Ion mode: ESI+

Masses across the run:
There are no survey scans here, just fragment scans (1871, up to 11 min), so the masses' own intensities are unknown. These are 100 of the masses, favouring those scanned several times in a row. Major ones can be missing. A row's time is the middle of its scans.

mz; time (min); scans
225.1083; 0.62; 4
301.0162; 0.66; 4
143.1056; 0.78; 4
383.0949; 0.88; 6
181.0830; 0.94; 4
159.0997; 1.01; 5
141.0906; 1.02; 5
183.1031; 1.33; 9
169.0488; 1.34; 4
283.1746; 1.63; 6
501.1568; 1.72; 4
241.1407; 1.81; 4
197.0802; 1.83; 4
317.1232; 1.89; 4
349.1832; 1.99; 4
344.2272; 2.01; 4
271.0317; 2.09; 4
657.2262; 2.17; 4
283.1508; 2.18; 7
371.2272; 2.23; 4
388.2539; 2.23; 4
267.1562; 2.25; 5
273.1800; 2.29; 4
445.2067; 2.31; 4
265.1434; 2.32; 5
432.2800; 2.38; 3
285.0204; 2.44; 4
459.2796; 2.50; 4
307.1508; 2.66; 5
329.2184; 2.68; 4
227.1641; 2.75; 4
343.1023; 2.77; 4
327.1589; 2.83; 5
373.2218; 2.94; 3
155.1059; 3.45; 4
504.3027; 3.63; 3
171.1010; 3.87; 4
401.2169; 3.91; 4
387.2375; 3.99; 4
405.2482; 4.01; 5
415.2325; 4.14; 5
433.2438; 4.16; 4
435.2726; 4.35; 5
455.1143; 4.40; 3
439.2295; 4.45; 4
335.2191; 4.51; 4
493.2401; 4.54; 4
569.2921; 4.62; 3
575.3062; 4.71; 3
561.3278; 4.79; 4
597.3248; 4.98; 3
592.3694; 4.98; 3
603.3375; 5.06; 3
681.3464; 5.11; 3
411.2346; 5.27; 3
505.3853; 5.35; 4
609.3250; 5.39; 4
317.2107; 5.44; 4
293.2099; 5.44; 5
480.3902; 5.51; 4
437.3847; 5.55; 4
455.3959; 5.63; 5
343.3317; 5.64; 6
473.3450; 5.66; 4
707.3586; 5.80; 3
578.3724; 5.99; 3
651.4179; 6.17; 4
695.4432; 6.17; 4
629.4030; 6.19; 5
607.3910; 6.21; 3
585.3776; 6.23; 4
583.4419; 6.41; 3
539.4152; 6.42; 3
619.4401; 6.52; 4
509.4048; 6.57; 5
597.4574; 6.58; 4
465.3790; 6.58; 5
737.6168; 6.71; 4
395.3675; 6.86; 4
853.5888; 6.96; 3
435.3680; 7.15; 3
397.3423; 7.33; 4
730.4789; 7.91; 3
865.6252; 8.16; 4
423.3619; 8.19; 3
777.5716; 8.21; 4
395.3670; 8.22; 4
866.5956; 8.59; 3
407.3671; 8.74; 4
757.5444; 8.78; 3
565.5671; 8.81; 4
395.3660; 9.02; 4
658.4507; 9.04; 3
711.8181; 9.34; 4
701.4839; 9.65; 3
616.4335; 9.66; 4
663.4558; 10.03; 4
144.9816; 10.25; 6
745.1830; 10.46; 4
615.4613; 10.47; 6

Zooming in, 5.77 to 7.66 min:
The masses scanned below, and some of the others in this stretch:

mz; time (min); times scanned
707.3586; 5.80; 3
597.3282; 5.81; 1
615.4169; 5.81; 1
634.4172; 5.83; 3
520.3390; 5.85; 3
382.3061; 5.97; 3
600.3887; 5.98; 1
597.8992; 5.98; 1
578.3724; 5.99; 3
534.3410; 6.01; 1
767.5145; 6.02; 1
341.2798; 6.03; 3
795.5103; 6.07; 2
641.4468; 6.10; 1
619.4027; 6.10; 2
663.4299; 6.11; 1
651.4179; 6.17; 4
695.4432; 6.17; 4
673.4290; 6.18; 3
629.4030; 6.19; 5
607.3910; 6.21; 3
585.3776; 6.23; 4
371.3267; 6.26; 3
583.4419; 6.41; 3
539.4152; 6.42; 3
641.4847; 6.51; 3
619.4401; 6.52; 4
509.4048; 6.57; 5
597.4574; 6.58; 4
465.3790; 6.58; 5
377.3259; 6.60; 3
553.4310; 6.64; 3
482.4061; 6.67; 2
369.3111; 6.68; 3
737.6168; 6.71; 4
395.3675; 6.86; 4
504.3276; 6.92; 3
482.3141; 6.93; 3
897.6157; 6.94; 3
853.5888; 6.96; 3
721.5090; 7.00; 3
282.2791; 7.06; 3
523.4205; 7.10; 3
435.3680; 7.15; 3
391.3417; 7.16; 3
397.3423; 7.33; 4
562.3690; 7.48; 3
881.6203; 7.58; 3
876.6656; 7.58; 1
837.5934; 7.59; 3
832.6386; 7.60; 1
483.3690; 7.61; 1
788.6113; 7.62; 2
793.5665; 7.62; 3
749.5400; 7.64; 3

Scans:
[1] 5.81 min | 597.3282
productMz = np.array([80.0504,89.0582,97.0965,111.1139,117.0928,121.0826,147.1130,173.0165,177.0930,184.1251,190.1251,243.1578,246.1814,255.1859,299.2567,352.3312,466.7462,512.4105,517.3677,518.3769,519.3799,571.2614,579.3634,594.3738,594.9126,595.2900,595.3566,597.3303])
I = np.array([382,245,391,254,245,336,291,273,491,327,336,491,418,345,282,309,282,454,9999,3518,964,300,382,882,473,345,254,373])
Tentatively CCCCCCCCCCCCOCCOCCOCCOCCOCCOCCOCCOS(=O)(=O)O or a related isomer (C26H54O11S, [M+Na]+). Estimated probability 0.67. Likely class: Organic sulfuric acids and derivatives. A better scan would help confirm this.
Peak assignments:
597.3303 precursor
517.3677 C26H54NaO8+ (loss of SO3)
243.1578 C13H23O4+
177.0930 C8H17O2S+

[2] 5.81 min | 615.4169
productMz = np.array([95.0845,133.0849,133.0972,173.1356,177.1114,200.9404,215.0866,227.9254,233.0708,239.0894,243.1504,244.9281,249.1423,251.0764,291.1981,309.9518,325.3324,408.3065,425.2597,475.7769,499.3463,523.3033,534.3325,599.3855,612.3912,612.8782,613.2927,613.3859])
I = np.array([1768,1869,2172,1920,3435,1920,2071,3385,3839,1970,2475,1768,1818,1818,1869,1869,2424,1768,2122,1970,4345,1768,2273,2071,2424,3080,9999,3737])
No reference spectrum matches. No formula scored well. By mass alone: 133.0972 C5H13N2O2+, 95.0845 C7H11+.

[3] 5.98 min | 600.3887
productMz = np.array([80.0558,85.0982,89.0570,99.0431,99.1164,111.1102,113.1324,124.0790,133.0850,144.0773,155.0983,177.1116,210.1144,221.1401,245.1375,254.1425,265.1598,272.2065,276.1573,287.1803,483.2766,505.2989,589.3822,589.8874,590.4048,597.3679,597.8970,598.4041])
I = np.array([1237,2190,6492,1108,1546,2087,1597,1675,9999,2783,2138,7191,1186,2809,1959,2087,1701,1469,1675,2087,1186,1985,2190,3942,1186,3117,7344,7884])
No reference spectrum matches. No formula scored well. By mass alone: 113.1324 C8H17+, 99.1164 C7H15+.

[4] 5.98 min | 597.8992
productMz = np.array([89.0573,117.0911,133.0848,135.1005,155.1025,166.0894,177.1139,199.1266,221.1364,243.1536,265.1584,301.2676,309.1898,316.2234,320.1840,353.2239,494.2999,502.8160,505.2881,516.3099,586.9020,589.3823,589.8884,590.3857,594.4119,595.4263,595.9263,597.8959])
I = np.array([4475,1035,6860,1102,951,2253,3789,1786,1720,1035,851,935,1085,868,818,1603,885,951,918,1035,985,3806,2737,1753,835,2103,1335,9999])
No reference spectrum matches. No formula scored well. By mass alone: 135.1005 C6H15O3+, 117.0911 C6H13O2+.

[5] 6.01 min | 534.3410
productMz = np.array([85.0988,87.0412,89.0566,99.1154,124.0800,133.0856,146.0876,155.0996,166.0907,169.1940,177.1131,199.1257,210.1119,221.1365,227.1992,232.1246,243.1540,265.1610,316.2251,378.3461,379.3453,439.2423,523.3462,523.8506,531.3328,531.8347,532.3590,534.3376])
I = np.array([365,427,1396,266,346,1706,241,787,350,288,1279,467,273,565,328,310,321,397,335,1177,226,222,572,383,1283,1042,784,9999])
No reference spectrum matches. No formula scored well. By mass alone: 169.1940 C12H25+, 133.0856 C6H13O3+. Commonly read as 133.0856 (polyethylene glycol unit), though other structures fit.

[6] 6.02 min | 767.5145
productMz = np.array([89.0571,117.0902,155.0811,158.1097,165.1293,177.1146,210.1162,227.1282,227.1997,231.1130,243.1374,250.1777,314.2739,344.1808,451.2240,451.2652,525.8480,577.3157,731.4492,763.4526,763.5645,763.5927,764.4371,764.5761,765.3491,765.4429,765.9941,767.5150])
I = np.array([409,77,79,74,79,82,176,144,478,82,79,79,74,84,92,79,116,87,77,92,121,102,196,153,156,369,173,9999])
Ion formula probably C37H76NaO14+. This ion alone may not settle the call.

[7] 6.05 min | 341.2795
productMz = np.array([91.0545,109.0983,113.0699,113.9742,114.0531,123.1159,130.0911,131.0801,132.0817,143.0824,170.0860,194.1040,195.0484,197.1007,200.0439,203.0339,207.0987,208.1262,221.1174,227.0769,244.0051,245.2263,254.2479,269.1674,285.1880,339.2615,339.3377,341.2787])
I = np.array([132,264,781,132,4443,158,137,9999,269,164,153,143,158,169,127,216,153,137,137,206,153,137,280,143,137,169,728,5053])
Composition C19H37N2O3+; not identified further. A better scan would help confirm this.

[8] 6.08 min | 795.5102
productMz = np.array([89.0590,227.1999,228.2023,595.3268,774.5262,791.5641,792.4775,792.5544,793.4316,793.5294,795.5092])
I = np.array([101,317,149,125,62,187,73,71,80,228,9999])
Ion formula probably C38H76NaO15+. This ion alone may not settle the call.

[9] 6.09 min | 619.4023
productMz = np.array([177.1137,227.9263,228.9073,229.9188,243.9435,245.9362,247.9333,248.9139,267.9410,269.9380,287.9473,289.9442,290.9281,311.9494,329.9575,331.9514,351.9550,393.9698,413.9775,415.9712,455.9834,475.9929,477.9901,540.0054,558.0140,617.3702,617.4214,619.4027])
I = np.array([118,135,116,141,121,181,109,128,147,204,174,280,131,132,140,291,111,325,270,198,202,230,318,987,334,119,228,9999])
Ion formula probably C30H60NaO11+. A better scan would help confirm this.

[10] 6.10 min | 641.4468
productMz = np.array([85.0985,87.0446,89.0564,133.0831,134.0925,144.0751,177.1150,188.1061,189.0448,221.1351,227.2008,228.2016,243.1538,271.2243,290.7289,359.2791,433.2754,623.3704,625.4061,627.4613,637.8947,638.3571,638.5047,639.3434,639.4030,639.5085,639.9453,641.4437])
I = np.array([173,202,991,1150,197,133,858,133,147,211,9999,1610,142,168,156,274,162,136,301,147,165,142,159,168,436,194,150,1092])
Ion formula probably C32H65O12+. This ion alone may not settle the call. Estimated probability 0.79.
Peak assignments:
641.4437 precursor
227.2008 C14H27O2+

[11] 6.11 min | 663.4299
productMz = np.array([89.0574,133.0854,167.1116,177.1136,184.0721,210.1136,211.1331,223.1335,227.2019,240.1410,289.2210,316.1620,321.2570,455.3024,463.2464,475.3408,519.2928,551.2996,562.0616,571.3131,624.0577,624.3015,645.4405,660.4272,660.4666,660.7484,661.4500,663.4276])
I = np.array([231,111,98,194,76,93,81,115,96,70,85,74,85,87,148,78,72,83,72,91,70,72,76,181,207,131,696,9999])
Composition C32H64NaO12+; not identified further. This ion alone may not settle the call.

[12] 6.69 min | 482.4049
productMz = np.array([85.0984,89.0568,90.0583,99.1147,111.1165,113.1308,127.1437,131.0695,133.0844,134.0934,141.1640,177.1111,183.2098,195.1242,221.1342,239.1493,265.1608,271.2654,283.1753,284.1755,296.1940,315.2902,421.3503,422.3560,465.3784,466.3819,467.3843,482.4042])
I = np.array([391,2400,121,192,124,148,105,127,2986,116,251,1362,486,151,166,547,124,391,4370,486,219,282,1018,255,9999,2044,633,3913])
C25H56NO7+; most likely C25H52O7 as [M+NH4]+. No structure assigned. Estimated probability 0.90. Likely class: Organooxygen compounds.
Peak assignments:
482.4042 precursor
465.3784 C25H53O7+ (loss of NH3)
421.3503 C23H49O6+ (loss of C2H7NO)
283.1753 C12H27O7+ (loss of C13H29N)
239.1493 C10H23O6+
183.2098 C13H27+
Possible structures for C25H52O7 [M+NH4]+ (probability):
CCCCCCCCCCCCCOCCOCCOCCOCCOCCOCCO (33%)
CC(C)CCCCCCCCCCOCCOCCOCCOCCOCCOCCO (15%)
something else (52%)

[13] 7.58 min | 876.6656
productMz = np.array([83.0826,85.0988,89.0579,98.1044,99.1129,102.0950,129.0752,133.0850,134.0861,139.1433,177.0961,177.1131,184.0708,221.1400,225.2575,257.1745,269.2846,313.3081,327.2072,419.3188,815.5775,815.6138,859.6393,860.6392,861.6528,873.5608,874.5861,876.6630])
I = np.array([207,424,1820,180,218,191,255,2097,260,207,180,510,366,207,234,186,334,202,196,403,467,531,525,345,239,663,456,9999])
Ion formula probably C44H94NO15+. A better scan would help confirm this.

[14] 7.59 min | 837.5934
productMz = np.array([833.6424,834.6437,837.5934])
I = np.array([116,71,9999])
Ion formula probably C42H86NaO14+. This ion alone may not settle the call.

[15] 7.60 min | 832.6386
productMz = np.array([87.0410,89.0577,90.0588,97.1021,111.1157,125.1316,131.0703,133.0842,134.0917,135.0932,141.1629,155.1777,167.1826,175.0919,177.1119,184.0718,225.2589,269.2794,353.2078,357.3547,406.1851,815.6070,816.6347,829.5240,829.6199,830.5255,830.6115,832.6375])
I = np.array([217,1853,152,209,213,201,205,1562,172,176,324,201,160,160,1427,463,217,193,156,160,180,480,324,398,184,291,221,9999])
Ion formula probably C42H90NO14+. A better scan would help confirm this.

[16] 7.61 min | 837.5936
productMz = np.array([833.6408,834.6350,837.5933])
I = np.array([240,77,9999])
Ion formula probably C42H86NaO14+. This ion alone may not settle the call.

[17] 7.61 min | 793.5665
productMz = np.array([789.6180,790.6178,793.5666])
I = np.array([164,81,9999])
Ion formula probably C40H82NaO13+. This ion alone may not settle the call.

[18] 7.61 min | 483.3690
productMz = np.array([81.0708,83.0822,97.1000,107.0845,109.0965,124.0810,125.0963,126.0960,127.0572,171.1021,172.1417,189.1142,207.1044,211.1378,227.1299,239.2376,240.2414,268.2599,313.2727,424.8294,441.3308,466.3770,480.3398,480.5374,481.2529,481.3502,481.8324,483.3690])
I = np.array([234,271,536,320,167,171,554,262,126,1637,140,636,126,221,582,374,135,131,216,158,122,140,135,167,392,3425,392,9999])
Ion formula probably C28H51O6+. A better scan would help confirm this.

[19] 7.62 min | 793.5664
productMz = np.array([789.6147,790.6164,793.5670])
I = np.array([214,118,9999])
Ion formula probably C40H82NaO13+. This ion alone may not settle the call.

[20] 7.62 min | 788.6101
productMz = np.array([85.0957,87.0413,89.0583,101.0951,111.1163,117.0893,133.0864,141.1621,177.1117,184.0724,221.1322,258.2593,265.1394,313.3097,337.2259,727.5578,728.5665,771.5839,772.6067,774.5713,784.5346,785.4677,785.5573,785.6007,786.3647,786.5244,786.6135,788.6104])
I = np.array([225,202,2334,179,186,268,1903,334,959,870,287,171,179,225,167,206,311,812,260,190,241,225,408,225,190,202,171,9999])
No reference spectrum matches. No formula scored well. Precursor loses NH3 to 771.5839. By mass alone: 111.1163 C8H15+.

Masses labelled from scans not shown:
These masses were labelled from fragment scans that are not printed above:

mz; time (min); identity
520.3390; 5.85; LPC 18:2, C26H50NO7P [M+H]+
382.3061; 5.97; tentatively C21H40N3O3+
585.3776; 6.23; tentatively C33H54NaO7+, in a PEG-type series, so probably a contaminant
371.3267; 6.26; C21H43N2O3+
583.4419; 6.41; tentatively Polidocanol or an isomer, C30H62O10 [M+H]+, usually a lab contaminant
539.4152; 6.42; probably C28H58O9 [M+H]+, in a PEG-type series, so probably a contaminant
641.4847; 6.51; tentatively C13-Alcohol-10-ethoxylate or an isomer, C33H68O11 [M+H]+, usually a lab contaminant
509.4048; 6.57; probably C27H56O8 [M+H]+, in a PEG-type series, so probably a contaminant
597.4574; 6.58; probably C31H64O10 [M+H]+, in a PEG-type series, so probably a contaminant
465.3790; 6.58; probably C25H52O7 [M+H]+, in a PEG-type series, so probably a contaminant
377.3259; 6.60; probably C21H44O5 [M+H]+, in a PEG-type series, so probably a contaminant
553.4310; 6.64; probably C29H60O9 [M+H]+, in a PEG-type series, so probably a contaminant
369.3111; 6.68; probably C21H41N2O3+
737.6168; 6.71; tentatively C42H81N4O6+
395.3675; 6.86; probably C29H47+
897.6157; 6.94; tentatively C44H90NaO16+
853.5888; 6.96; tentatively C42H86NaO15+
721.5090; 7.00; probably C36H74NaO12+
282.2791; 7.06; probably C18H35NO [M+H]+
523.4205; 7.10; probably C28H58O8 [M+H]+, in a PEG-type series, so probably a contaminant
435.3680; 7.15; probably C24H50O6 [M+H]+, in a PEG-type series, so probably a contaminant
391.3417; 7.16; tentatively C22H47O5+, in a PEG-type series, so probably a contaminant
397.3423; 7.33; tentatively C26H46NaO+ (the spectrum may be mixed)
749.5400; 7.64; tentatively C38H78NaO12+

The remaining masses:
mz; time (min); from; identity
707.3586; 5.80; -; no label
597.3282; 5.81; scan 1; tentatively CCCCCCCCCCCCOCCOCCOCCOCCOCCOCCOCCOS(=O)(=O)O or an isomer, C26H54O11S [M+Na]+, usually a lab contaminant
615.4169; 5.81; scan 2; no label
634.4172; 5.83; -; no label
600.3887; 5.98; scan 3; no label
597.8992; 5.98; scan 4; no label
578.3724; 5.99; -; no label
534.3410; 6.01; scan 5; no label
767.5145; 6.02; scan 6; tentatively C37H76NaO14+
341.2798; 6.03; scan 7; probably C19H37N2O3+
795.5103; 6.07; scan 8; tentatively C38H76NaO15+
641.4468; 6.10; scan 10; tentatively C32H65O12+
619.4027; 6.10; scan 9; tentatively C30H60NaO11+
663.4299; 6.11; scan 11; probably C32H64NaO12+
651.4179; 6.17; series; likely an ethoxylated polymer, one of a series 44.026 Da apart in neutral mass
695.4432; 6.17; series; likely an ethoxylated polymer, one of a series 44.026 Da apart in neutral mass
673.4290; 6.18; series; likely an ethoxylated polymer, one of a series 44.026 Da apart in neutral mass
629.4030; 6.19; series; likely an ethoxylated polymer, one of a series 44.026 Da apart in neutral mass
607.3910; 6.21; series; likely an ethoxylated polymer, one of a series 44.026 Da apart in neutral mass
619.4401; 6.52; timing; probably [M+Na]+ of the molecule that gives 597.4574 (C31H64O10), in a PEG-type series, so probably a contaminant
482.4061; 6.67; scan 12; probably C25H52O7 [M+NH4]+
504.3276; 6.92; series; likely an ethoxylated polymer, one of a series 44.026 Da apart in neutral mass
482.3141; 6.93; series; likely an ethoxylated polymer, one of a series 44.026 Da apart in neutral mass
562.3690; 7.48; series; likely an ethoxylated polymer, one of a series 44.026 Da apart in neutral mass
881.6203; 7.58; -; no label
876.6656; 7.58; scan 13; tentatively C44H94NO15+
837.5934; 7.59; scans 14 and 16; tentatively C42H86NaO14+
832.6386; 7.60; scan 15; tentatively C42H90NO14+
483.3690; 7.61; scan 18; tentatively C28H51O6+
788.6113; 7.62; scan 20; no label
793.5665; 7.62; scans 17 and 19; tentatively C40H82NaO13+

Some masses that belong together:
- At 6.58 min, 2 masses probably come from one molecule, C31H64O10, in a PEG-type series, so probably a contaminant: 597.4574 [M+H]+ and 619.4401 [M+Na]+.